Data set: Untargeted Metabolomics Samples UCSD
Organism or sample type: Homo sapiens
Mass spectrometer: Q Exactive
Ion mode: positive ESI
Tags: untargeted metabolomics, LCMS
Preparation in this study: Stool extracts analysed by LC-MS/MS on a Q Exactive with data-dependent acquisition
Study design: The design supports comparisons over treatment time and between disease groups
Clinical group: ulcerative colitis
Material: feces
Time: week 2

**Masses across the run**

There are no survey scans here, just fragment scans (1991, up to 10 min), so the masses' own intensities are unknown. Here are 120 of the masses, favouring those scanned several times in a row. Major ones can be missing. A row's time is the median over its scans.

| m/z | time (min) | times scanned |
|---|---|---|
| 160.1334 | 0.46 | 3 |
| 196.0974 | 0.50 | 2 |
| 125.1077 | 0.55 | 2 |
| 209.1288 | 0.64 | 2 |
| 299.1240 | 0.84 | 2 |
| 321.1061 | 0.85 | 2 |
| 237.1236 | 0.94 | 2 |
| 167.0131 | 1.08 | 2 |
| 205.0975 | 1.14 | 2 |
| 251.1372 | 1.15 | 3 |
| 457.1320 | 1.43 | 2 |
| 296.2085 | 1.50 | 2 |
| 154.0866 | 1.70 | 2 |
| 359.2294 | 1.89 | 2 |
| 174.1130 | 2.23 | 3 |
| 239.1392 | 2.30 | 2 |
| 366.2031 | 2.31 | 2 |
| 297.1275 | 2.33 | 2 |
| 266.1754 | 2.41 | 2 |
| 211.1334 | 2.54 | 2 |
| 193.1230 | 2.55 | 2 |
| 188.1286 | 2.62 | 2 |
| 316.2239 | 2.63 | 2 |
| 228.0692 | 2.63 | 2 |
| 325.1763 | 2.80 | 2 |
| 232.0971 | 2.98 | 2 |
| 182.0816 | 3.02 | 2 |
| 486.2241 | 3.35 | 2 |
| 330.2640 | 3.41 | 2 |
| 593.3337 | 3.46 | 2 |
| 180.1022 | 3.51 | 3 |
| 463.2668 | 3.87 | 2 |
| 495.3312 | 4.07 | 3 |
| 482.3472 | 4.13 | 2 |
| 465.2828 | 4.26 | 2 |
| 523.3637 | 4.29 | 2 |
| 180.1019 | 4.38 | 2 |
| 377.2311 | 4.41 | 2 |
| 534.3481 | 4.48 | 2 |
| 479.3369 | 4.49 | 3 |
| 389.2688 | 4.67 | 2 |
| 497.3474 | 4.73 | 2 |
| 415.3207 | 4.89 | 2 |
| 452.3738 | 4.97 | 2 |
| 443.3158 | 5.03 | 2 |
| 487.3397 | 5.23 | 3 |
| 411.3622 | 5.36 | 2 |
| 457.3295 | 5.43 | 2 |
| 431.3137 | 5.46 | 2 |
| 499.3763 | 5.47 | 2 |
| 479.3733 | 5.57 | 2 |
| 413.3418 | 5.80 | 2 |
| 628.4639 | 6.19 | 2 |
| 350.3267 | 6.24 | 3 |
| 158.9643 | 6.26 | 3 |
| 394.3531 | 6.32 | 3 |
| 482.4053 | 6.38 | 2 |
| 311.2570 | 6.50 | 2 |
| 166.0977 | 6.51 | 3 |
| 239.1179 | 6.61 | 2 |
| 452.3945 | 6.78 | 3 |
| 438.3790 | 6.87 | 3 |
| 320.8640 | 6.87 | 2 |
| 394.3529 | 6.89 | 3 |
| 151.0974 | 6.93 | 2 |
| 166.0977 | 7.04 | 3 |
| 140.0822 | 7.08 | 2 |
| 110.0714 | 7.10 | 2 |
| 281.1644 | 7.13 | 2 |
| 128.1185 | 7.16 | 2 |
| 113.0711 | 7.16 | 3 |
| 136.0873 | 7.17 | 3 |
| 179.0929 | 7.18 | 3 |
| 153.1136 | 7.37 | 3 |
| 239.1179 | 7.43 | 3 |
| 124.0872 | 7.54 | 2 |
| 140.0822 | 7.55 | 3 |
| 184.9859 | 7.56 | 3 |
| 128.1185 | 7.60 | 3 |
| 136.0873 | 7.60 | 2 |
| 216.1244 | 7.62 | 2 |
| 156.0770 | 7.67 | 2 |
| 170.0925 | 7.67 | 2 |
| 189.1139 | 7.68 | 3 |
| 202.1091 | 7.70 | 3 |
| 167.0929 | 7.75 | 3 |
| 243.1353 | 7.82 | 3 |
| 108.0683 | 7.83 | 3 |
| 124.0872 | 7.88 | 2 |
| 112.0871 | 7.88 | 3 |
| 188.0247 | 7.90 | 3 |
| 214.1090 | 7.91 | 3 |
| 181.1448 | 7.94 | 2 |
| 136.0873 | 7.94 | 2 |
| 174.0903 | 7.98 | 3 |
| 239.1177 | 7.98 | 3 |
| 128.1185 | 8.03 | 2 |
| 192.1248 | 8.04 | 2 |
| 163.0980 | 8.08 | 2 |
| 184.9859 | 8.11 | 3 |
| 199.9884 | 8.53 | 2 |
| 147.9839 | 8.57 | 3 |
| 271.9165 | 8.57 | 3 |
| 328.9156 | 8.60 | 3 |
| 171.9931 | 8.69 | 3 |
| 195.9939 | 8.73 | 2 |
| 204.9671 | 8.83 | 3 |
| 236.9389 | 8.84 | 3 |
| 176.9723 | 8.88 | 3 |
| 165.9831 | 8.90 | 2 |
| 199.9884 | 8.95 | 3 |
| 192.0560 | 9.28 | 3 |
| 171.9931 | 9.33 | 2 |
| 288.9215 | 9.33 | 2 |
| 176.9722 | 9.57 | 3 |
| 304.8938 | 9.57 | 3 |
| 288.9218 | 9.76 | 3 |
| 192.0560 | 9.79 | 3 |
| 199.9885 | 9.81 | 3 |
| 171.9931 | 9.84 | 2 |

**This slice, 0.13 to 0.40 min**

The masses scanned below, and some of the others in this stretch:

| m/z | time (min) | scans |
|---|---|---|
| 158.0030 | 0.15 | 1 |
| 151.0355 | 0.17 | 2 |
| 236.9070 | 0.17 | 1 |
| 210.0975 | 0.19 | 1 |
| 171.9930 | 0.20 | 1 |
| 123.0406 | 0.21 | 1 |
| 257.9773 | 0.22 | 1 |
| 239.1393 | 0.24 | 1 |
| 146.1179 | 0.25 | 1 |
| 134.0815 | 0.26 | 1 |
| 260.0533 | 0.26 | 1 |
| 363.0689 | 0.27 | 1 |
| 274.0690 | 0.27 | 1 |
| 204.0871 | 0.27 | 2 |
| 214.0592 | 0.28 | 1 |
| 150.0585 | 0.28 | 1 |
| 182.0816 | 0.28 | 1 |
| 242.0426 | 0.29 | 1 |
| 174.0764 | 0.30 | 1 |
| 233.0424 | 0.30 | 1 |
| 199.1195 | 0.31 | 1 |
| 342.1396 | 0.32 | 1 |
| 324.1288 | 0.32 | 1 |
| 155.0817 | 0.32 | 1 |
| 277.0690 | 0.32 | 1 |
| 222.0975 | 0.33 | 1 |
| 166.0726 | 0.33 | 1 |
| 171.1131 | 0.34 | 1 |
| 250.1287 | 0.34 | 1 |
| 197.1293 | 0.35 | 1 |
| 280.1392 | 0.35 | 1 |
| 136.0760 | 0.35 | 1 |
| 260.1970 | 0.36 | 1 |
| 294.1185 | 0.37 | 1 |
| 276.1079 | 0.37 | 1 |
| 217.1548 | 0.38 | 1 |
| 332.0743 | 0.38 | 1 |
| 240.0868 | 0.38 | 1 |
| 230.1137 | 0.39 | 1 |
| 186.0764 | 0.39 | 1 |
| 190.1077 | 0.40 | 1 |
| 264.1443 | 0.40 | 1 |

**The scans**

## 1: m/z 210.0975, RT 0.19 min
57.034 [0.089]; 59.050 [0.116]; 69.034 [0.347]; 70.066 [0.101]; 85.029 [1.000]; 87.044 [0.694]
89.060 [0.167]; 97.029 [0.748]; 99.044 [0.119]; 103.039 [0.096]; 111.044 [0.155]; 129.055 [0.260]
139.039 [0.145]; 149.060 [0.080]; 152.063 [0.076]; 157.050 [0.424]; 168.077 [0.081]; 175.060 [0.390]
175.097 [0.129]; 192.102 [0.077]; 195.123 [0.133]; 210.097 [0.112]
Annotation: Composition C7H16NO6+; not identified further. (p = 1.00).
Peaks:
m/z 57.034 C3H5O+ loss of C4H11NO5
m/z 59.050 C3H7O+ loss of C4H9NO5
m/z 69.034 C4H5O+
m/z 85.029 C4H5O2+
m/z 87.044 C4H7O2+ loss of C3H9NO4
m/z 89.060 C4H9O2+ loss of C3H7NO4
m/z 97.029 C5H5O2+
m/z 99.044 C5H7O2+
m/z 103.039 C4H7O3+ loss of C3H9NO3
m/z 111.044 C6H7O2+
m/z 129.055 C6H9O3+
m/z 139.039 C7H7O3+
m/z 157.050 C7H9O4+ loss of 2 H2O + NH3
m/z 175.060 C7H11O5+ loss of H2O + NH3
m/z 210.097 C7H16NO6+ (precursor)

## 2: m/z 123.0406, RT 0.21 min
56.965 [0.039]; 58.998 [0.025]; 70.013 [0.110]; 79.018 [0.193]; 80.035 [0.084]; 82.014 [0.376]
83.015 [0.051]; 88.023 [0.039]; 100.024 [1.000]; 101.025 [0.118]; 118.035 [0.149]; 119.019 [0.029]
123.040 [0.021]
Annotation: Reads as magnesium adduct ion (MgC4H7N2O+). (p = 0.87)

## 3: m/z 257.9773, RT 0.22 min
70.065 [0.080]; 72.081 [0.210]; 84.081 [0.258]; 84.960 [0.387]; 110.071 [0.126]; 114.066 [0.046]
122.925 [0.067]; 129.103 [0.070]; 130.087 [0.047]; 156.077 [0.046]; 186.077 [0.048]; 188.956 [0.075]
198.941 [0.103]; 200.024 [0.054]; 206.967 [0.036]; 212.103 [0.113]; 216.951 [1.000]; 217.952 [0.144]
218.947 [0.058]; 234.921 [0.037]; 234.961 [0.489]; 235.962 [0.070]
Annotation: Likely inorganic or metal-containing ion. (p = 0.80)

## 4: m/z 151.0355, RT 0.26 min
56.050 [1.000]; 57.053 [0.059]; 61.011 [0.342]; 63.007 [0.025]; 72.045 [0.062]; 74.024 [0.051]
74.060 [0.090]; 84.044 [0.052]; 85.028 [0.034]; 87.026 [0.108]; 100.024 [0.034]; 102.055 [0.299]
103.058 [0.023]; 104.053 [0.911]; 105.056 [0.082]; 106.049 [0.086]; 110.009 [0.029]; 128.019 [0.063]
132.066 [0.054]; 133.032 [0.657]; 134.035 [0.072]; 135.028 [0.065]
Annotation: Reads as magnesium adduct ion (MgC5H7N2O2+). A better scan would help confirm this. (p = 0.77)

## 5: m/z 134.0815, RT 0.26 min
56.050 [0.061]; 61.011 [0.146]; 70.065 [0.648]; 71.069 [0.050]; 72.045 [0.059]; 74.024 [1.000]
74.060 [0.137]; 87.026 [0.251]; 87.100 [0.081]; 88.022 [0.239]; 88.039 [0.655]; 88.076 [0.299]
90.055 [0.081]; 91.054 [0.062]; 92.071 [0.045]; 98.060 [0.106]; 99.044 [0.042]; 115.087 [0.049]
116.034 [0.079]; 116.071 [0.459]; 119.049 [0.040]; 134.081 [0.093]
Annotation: C5H12NO3+; most likely C5H11NO3 as [M+H]+. No structure assigned. (p = 0.94).
Peaks:
m/z 56.050 C3H6N+ loss of C2H6O3
m/z 70.065 C4H8N+ loss of CH2O2 + H2O
m/z 72.045 C3H6NO+ loss of C2H6O2
m/z 74.024 C2H4NO2+ loss of C3H8O
m/z 74.060 C3H8NO+ loss of C2H4O2
m/z 88.039 C3H6NO2+ loss of C2H6O
m/z 88.076 C4H10NO+ loss of CH2O2
m/z 90.055 C3H8NO2+ loss of C2H4O
m/z 92.071 C3H10NO2+ loss of C2H2O
m/z 98.060 C5H8NO+ loss of 2 H2O
m/z 99.044 C5H7O2+ loss of H2O + NH3
m/z 116.071 C5H10NO2+ loss of H2O
m/z 134.081 C5H12NO3+ (precursor)

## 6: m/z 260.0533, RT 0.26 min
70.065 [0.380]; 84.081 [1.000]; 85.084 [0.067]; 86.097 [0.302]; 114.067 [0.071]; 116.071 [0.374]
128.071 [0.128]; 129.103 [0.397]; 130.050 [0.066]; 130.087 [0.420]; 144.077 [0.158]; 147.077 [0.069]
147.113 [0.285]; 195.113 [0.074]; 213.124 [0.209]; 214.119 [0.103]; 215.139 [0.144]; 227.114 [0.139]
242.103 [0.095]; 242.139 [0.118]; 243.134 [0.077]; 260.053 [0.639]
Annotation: C8H15KNO6+; most likely C8H15NO6 as [M+K]+. No structure assigned. This ion alone may not settle the call. (p = 0.92).
Peaks:
m/z 70.065 C4H8N+ loss of C4H7KO6
m/z 84.081 C5H10N+ loss of C3H5KO6
m/z 86.097 C5H12N+ loss of C3H3KO6
m/z 116.071 C5H10NO2+ loss of C3H5KO4
m/z 128.071 C6H10NO2+ loss of C2H5KO4
m/z 130.050 C5H8NO3+ loss of C3H7KO3
m/z 130.087 C6H12NO2+ loss of C2H3KO4
m/z 260.053 C8H15KNO6+ (precursor)

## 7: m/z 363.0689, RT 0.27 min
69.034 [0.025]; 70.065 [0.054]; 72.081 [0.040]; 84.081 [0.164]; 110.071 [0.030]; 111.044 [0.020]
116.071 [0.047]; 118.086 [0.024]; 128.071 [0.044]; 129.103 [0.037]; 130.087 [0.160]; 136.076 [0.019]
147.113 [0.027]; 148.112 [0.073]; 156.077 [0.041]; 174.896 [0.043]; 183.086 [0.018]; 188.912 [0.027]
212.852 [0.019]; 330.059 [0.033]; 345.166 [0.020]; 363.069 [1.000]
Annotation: Fragments with one fitting formula: 156.077 C6H10N3O2+, 148.112 C10H14N+, 147.113 C6H15N2O2+, 136.076 C8H10NO+, 130.087 C6H12NO2+, 129.103 C6H13N2O+, 128.071 C6H10NO2+, 118.086 C5H12NO2+, 116.071 C5H10NO2+, 111.044 C6H7O2+, 110.071 C5H8N3+, 84.081 C5H10N+, 72.081 C4H10N+, 70.065 C4H8N+, 69.034 C4H5O+. Commonly read as 110.071 (histidine immonium), 84.081 (lysine or pipecolate immonium), 70.065 (proline immonium), though other structures fit.

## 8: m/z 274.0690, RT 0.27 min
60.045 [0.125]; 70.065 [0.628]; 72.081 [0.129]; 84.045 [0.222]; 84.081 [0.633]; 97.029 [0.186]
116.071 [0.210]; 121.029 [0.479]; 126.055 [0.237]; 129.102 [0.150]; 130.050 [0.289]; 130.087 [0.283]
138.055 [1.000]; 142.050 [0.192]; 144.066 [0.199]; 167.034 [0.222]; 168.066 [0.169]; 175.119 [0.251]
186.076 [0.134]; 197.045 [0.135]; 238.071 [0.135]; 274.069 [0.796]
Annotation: Tentative composition C9H17KNO6+. This ion alone may not settle the call. (p = 0.71).
Peaks:
m/z 60.045 C2H6NO+
m/z 70.065 C4H8N+
m/z 72.081 C4H10N+
m/z 84.045 C4H6NO+ loss of C5H11KO5
m/z 84.081 C5H10N+ loss of C4H7KO6
m/z 97.029 C5H5O2+
m/z 116.071 C5H10NO2+ loss of C4H7KO4
m/z 121.029 C7H5O2+
m/z 126.055 C6H8NO2+
m/z 130.050 C5H8NO3+ loss of C4H9KO3
m/z 130.087 C6H12NO2+ loss of C3H5KO4
m/z 138.055 C7H8NO2+
m/z 142.050 C6H8NO3+
m/z 144.066 C6H10NO3+ loss of C3H7KO3
m/z 167.034 C8H7O4+
m/z 168.066 C8H10NO3+
m/z 186.076 C8H12NO4+
m/z 274.069 C9H17KNO6+ (precursor)

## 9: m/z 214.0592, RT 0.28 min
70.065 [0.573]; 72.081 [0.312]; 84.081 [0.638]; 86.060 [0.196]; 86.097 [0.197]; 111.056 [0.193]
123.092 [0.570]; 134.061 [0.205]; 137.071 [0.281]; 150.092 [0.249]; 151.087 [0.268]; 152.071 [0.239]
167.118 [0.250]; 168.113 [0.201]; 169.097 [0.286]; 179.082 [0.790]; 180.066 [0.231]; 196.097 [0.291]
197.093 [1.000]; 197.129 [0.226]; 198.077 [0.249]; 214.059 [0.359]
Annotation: C6H13KN3O3+; most likely C6H13N3O3 as [M+K]+. No structure assigned.

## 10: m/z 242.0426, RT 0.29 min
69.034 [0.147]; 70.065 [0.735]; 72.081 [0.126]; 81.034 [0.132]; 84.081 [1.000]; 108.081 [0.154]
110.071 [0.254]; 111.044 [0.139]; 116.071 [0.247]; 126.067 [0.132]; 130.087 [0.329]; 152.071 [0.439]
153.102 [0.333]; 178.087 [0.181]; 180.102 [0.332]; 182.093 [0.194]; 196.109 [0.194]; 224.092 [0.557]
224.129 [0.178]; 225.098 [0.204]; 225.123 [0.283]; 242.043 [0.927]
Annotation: Tentative composition C8H13KNO5+. This ion alone may not settle the call. (p = 0.89).
Peaks:
m/z 69.034 C4H5O+ loss of C4H8KNO4
m/z 70.065 C4H8N+ loss of C4H5KO5
m/z 72.081 C4H10N+ loss of C4H3KO5
m/z 81.034 C5H5O+ loss of C3H8KNO4
m/z 84.081 C5H10N+ loss of C3H3KO5
m/z 108.081 C7H10N+ loss of CH3KO5
m/z 111.044 C6H7O2+ loss of C2H6KNO3
m/z 116.071 C5H10NO2+ loss of C3H3KO3
m/z 130.087 C6H12NO2+ loss of C2HKO3
m/z 152.071 C8H10NO2+
m/z 242.043 C8H13KNO5+ (precursor)

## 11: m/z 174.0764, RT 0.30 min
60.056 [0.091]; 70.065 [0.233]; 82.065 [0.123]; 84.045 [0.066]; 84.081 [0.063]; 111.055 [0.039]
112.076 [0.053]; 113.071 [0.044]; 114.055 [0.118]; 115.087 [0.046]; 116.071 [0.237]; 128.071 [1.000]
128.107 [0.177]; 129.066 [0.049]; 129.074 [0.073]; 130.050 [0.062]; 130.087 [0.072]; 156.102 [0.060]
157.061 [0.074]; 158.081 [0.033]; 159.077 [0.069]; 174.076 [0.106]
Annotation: C7H12NO4+; most likely C7H11NO4 as [M+H]+. No structure assigned. (p = 0.94).
Peaks:
m/z 70.065 C4H8N+ loss of C3H4O4
m/z 82.065 C5H8N+ loss of C2H4O4
m/z 84.045 C4H6NO+ loss of C3H6O3
m/z 84.081 C5H10N+ loss of C2H2O4
m/z 112.076 C6H10NO+ loss of CH2O3
m/z 114.055 C5H8NO2+ loss of C2H4O2
m/z 116.071 C5H10NO2+ loss of C2H2O2
m/z 128.071 C6H10NO2+ loss of CH2O2
m/z 130.050 C5H8NO3+ loss of C2H4O
m/z 130.087 C6H12NO2+ loss of CO2
m/z 174.076 C7H12NO4+ (precursor)
Chance of each structure for C7H11NO4 [M+H]+:
2,6-Piperidinedicarboxylic acid, O=C(O)C1CCCC(C(=O)O)N1: 0.14
something else: 0.86

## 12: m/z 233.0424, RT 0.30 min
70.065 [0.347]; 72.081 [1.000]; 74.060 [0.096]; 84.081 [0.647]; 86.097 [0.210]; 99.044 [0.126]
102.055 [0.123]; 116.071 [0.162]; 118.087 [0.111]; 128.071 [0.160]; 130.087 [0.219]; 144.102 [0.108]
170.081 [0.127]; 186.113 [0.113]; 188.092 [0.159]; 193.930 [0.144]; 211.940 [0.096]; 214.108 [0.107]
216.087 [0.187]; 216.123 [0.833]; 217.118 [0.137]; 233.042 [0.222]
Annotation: Fragments with one fitting formula: 128.071 C6H10NO2+, 116.071 C5H10NO2+, 102.055 C4H8NO2+, 99.044 C5H7O2+, 84.081 C5H10N+, 74.060 C3H8NO+, 72.081 C4H10N+, 70.065 C4H8N+. Commonly read as 84.081 (lysine or pipecolate immonium), 70.065 (proline immonium), though other structures fit.

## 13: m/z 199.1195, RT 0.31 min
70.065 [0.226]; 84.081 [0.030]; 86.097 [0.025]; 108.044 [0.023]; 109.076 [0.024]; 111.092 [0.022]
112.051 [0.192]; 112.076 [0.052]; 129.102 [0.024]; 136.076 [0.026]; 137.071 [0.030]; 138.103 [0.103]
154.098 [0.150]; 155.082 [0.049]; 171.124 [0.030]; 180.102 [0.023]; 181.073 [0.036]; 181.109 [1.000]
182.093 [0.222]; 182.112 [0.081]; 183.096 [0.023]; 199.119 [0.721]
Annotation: Composition C8H15N4O2+; not identified further. (p = 0.99).
Peaks:
m/z 70.065 C4H8N+ loss of C4H7N3O2
m/z 112.051 C4H6N3O+ loss of C4H9NO
m/z 112.076 C6H10NO+ loss of C2H5N3O
m/z 138.103 C7H12N3+ loss of CH3NO2
m/z 154.098 C7H12N3O+ loss of CH3NO
m/z 155.082 C7H11N2O2+ loss of CH4N2
m/z 181.109 C8H13N4O+ loss of H2O
m/z 182.093 C8H12N3O2+ loss of NH3
m/z 199.119 C8H15N4O2+ (precursor)

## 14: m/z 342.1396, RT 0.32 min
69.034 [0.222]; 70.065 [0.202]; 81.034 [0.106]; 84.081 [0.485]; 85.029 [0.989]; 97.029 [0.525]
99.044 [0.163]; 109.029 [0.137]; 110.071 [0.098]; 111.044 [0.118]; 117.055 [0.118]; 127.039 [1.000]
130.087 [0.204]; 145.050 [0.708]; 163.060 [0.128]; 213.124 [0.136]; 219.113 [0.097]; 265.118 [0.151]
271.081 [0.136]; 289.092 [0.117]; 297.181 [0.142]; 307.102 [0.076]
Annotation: Composition C12H24NO10+; not identified further. (p = 1.00).
Peaks:
m/z 69.034 C4H5O+
m/z 81.034 C5H5O+
m/z 85.029 C4H5O2+
m/z 97.029 C5H5O2+
m/z 99.044 C5H7O2+
m/z 109.029 C6H5O2+
m/z 111.044 C6H7O2+
m/z 117.055 C5H9O3+
m/z 127.039 C6H7O3+
m/z 145.050 C6H9O4+ loss of C6H15NO6
m/z 163.060 C6H11O5+ loss of C6H13NO5
m/z 271.081 C12H15O7+
m/z 289.092 C12H17O8+ loss of 2 H2O + NH3
m/z 307.102 C12H19O9+ loss of H2O + NH3

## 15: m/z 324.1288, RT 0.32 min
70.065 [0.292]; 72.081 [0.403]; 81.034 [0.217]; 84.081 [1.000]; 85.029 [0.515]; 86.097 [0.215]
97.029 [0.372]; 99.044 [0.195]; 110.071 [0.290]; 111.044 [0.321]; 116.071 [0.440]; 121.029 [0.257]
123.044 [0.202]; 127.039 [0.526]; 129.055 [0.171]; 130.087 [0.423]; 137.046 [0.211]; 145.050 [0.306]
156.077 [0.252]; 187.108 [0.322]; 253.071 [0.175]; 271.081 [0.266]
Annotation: Composition C12H22NO9+; not identified further. A better scan would help confirm this. (p = 0.91).
Peaks:
m/z 81.034 C5H5O+
m/z 85.029 C4H5O2+
m/z 97.029 C5H5O2+
m/z 99.044 C5H7O2+
m/z 111.044 C6H7O2+
m/z 121.029 C7H5O2+
m/z 123.044 C7H7O2+
m/z 127.039 C6H7O3+ loss of C6H15NO6
m/z 129.055 C6H9O3+ loss of C6H13NO6
m/z 145.050 C6H9O4+ loss of C6H13NO5
m/z 253.071 C12H13O6+
m/z 271.081 C12H15O7+ loss of 2 H2O + NH3

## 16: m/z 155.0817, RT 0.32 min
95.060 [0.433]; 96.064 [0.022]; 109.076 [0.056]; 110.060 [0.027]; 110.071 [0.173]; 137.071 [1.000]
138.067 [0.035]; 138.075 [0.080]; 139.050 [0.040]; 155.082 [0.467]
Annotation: C7H11N2O2+; most likely C7H10N2O2 as [M+H]+. No structure assigned. (p = 0.99).
Peaks:
m/z 95.060 C5H7N2+ loss of C2H4O2
m/z 109.076 C6H9N2+ loss of CH2O2
m/z 137.071 C7H9N2O+ loss of H2O
m/z 155.082 C7H11N2O2+ (precursor)
Chance of each structure for C7H10N2O2 [M+H]+:
3-(1-methylimidazol-4-yl)propanoic acid, Cn1cnc(CCC(=O)O)c1: 0.13
something else: 0.87

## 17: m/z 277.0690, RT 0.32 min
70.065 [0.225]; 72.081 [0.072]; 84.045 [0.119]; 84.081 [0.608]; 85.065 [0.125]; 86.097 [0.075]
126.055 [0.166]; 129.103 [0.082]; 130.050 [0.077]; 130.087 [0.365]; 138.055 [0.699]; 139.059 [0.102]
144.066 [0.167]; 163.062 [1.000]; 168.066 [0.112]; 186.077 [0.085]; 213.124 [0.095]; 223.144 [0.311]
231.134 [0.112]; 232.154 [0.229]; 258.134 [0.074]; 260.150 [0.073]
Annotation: Fragments with one fitting formula: 168.066 C8H10NO3+, 144.066 C6H10NO3+, 138.055 C7H8NO2+, 130.087 C6H12NO2+, 130.050 C5H8NO3+, 129.103 C6H13N2O+, 126.055 C6H8NO2+, 86.097 C5H12N+, 85.065 C5H9O+, 84.081 C5H10N+, 84.045 C4H6NO+, 72.081 C4H10N+, 70.065 C4H8N+. Commonly read as 84.081 (lysine or pipecolate immonium), 70.065 (proline immonium), though other structures fit.

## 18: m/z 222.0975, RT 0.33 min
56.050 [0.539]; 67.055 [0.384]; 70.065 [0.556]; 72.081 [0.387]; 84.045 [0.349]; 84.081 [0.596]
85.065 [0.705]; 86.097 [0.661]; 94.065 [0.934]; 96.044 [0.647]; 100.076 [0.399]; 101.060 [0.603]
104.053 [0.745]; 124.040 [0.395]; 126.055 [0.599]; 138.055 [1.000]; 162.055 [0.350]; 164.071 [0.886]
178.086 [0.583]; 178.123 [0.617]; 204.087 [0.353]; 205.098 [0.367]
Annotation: Appears at about the same time as scan 6, and the two masses fit one molecule, C8H15NO6, as [M+K]+ there and [M+H]+ here. The ion is then C8H16NO6+.
Peaks:
m/z 56.050 C3H6N+ loss of C5H10O6
m/z 67.055 C5H7+ loss of C3H9NO6
m/z 70.065 C4H8N+ loss of C4H8O6
m/z 72.081 C4H10N+ loss of C4H6O6
m/z 84.045 C4H6NO+ loss of C4H10O5
m/z 84.081 C5H10N+ loss of C3H6O6
m/z 85.065 C5H9O+ loss of C3H7NO5
m/z 86.097 C5H12N+ loss of C3H4O6
m/z 94.065 C6H8N+
m/z 96.044 C5H6NO+
m/z 100.076 C5H10NO+ loss of C3H6O5
m/z 101.060 C5H9O2+ loss of C3H7NO4
m/z 124.040 C6H6NO2+
m/z 126.055 C6H8NO2+
m/z 138.055 C7H8NO2+
m/z 204.087 C8H14NO5+ loss of H2O
Chance of each structure for C8H15NO6 [M+H]+:
N-Acetyl-D-Mannosamine, CC(=O)NC(C=O)C(O)C(O)C(O)CO: 0.27
N-acetylglucosamine, CC(=O)NC1C(O)OC(CO)C(O)C1O: 0.15
something else: 0.58

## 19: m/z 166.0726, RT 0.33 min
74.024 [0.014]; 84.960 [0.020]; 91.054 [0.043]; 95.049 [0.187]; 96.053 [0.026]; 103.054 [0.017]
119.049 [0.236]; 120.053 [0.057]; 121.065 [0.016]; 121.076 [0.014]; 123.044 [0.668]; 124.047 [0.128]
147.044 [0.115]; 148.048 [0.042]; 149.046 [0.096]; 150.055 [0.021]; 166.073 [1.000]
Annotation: Tentative composition C6H8N5O+.

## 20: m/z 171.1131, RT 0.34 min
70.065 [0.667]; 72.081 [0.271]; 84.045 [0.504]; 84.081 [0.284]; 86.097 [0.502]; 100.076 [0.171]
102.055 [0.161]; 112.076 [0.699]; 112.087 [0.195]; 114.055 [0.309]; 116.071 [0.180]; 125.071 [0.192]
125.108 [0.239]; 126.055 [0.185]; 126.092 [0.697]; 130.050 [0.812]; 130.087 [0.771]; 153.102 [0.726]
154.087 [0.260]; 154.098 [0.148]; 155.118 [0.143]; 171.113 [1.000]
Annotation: Composition C8H15N2O2+; not identified further. (p = 0.99).
Peaks:
m/z 70.065 C4H8N+ loss of C4H7NO2
m/z 72.081 C4H10N+ loss of C4H5NO2
m/z 84.045 C4H6NO+ loss of C4H9NO
m/z 84.081 C5H10N+ loss of C3H5NO2
m/z 86.097 C5H12N+ loss of C3H3NO2
m/z 100.076 C5H10NO+ loss of C3H5NO
m/z 102.055 C4H8NO2+ loss of C4H7N
m/z 112.076 C6H10NO+ loss of C2H5NO
m/z 114.055 C5H8NO2+ loss of C3H7N
m/z 116.071 C5H10NO2+ loss of C3H5N
m/z 125.071 C6H9N2O+ loss of C2H6O
m/z 125.108 C7H13N2+ loss of CH2O2
m/z 126.055 C6H8NO2+ loss of C2H7N
m/z 126.092 C7H12NO+ loss of CH3NO
m/z 130.087 C6H12NO2+ loss of C2H3N
m/z 153.102 C8H13N2O+ loss of H2O
m/z 154.087 C8H12NO2+ loss of NH3
m/z 171.113 C8H15N2O2+ (precursor)

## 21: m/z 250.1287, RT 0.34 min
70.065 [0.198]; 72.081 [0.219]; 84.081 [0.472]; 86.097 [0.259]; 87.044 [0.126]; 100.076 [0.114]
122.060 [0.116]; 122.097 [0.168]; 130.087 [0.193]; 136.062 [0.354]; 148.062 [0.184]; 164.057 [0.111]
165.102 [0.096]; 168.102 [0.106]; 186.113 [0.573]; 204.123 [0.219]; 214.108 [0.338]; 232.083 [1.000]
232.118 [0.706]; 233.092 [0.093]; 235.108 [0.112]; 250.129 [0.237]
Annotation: C10H20NO6+; most likely C10H19NO6 as [M+H]+. No structure assigned. (p = 0.91).
Peaks:
m/z 70.065 C4H8N+ loss of C6H12O6
m/z 72.081 C4H10N+ loss of C6H10O6
m/z 84.081 C5H10N+ loss of C5H10O6
m/z 86.097 C5H12N+ loss of C5H8O6
m/z 87.044 C4H7O2+ loss of C6H13NO4
m/z 100.076 C5H10NO+ loss of C5H10O5
m/z 122.060 C7H8NO+
m/z 122.097 C8H12N+
m/z 130.087 C6H12NO2+ loss of C4H8O4
m/z 168.102 C9H14NO2+
m/z 186.113 C9H16NO3+ loss of CH2O2 + H2O
m/z 204.123 C9H18NO4+ loss of CH2O2
m/z 214.108 C10H16NO4+ loss of 2 H2O
m/z 232.118 C10H18NO5+ loss of H2O
m/z 250.129 C10H20NO6+ (precursor)

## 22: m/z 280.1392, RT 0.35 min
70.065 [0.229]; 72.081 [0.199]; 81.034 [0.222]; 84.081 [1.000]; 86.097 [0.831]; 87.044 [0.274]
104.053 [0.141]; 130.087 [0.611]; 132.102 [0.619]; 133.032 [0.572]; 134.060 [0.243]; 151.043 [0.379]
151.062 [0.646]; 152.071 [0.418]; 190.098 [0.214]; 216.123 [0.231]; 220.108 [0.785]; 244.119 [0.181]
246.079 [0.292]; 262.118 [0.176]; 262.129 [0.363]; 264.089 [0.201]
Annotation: Tentative composition C11H22NO7+. (p = 0.82).
Peaks:
m/z 70.065 C4H8N+
m/z 72.081 C4H10N+
m/z 81.034 C5H5O+
m/z 84.081 C5H10N+ loss of C6H12O7
m/z 86.097 C5H12N+ loss of C6H10O7
m/z 87.044 C4H7O2+ loss of C7H15NO5
m/z 130.087 C6H12NO2+ loss of C5H10O5
m/z 132.102 C6H14NO2+ loss of C5H8O5
m/z 134.060 C8H8NO+
m/z 152.071 C8H10NO2+
m/z 216.123 C10H18NO4+ loss of CH2O2 + H2O
m/z 244.119 C11H18NO5+ loss of 2 H2O
m/z 262.129 C11H20NO6+ loss of H2O
Chance of each structure for C11H21NO7 [M+H]+:
CC(C)C(NCC(=O)C(O)C(O)C(O)CO)C(=O)O: 0.19
Fructosyl valine, CC(C)C(NC1(CO)OC(CO)C(O)C1O)C(=O)O: 0.17
N-(1-deoxy-fructopyranos-1-yl)-valine betaine, CC(C)C(NCC1(O)OCC(O)C(O)C1O)C(=O)O: 0.08
N-(1-Deoxy-1-fructosyl)valine, CC(C)C(NCC1(O)OC(CO)C(O)C1O)C(=O)O: 0.05
something else: 0.51

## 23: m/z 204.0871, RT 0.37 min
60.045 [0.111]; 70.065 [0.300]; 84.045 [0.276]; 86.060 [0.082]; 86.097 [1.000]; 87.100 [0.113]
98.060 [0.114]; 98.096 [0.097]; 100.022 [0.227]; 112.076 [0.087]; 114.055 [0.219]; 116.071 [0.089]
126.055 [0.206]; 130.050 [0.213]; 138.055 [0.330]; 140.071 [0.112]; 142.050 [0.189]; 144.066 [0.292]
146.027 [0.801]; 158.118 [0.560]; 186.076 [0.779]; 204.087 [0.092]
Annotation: C8H14NO5+; most likely C8H13NO5 as [M+H]+. No structure assigned. (p = 0.87).
Peaks:
m/z 60.045 C2H6NO+ loss of C6H8O4
m/z 70.065 C4H8N+ loss of C4H6O5
m/z 84.045 C4H6NO+ loss of C4H8O4
m/z 86.060 C4H8NO+ loss of C4H6O4
m/z 86.097 C5H12N+ loss of C3H2O5
m/z 98.060 C5H8NO+ loss of C3H6O4
m/z 98.096 C6H12N+ loss of C2H2O5
m/z 112.076 C6H10NO+ loss of C2H4O4
m/z 114.055 C5H8NO2+ loss of C3H6O3
m/z 116.071 C5H10NO2+ loss of C3H4O3
m/z 126.055 C6H8NO2+ loss of C2H6O3
m/z 130.050 C5H8NO3+ loss of C3H6O2
m/z 138.055 C7H8NO2+
m/z 140.071 C7H10NO2+ loss of CH2O2 + H2O
m/z 142.050 C6H8NO3+ loss of C2H6O2
m/z 144.066 C6H10NO3+ loss of C2H4O2
m/z 186.076 C8H12NO4+ loss of H2O
m/z 204.087 C8H14NO5+ (precursor)
Chance of each structure for C8H13NO5 [M+H]+:
2-(propanoylamino)pentanedioic acid, CCC(=O)NC(CCC(=O)O)C(=O)O: 0.24
something else: 0.76

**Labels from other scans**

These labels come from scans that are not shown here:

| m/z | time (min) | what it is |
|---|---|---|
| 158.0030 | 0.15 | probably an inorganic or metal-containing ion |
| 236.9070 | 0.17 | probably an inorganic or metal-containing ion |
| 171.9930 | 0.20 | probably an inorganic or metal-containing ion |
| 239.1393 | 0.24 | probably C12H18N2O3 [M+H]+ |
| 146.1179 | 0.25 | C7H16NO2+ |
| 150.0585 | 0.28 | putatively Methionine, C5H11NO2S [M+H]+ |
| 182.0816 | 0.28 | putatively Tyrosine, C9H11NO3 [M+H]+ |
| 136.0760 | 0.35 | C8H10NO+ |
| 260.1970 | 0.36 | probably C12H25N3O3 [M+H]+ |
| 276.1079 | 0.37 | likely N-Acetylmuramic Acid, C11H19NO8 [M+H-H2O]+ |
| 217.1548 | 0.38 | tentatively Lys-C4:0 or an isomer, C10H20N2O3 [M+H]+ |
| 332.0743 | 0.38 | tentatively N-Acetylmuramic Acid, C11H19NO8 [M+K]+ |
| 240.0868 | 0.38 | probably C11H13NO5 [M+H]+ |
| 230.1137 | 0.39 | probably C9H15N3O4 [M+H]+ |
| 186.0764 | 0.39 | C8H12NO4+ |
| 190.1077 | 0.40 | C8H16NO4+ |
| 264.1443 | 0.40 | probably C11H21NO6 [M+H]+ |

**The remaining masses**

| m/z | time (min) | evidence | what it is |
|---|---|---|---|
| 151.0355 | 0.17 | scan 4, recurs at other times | probably a magnesium adduct ion (perhaps background, or a peak's tail) |
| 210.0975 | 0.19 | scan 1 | C7H16NO6+ |
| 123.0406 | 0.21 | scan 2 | probably a magnesium adduct ion |
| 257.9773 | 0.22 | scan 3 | probably an inorganic or metal-containing ion |
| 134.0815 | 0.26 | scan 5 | probably C5H11NO3 [M+H]+ |
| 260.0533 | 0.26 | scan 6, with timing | probably [M+K]+ of the molecule that gives 222.0975 (C8H15NO6) |
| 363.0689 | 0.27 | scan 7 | unassigned |
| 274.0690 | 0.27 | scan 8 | tentatively C9H17KNO6+ |
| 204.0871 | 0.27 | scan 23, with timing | probably [M+H-H2O]+ of the molecule that gives 222.0975 (C8H15NO6) |
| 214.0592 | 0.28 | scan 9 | probably C6H13N3O3 [M+K]+ |
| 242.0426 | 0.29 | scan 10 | tentatively C8H13KNO5+ |
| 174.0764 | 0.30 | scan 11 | probably C7H11NO4 [M+H]+ |
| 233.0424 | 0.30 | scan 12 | unassigned |
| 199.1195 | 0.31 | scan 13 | C8H15N4O2+ |
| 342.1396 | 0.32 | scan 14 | C12H24NO10+ |
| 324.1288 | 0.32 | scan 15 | probably C12H22NO9+ |
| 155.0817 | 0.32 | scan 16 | probably C7H10N2O2 [M+H]+ |
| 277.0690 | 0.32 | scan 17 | unassigned |
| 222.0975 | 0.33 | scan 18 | probably C8H15NO6 [M+H]+ |
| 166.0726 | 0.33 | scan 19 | tentatively C6H8N5O+ |
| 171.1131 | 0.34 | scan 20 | C8H15N2O2+ |
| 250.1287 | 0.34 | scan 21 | probably C10H19NO6 [M+H]+ |
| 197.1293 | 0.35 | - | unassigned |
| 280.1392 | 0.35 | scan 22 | tentatively C11H22NO7+ |
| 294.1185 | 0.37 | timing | probably [M+H]+ of the molecule that gives 276.1079 (likely N-Acetylmuramic Acid) |

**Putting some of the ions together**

- At 0.33 min, 3 masses probably come from one molecule, C8H15NO6: 222.0975 [M+H]+, 260.0533 [M+K]+ and 204.0871 [M+H-H2O]+.
- At 0.37 min, 2 masses probably come from one molecule, likely N-Acetylmuramic Acid (C11H19NO8): 276.1079 [M+H-H2O]+ and 294.1185 [M+H]+.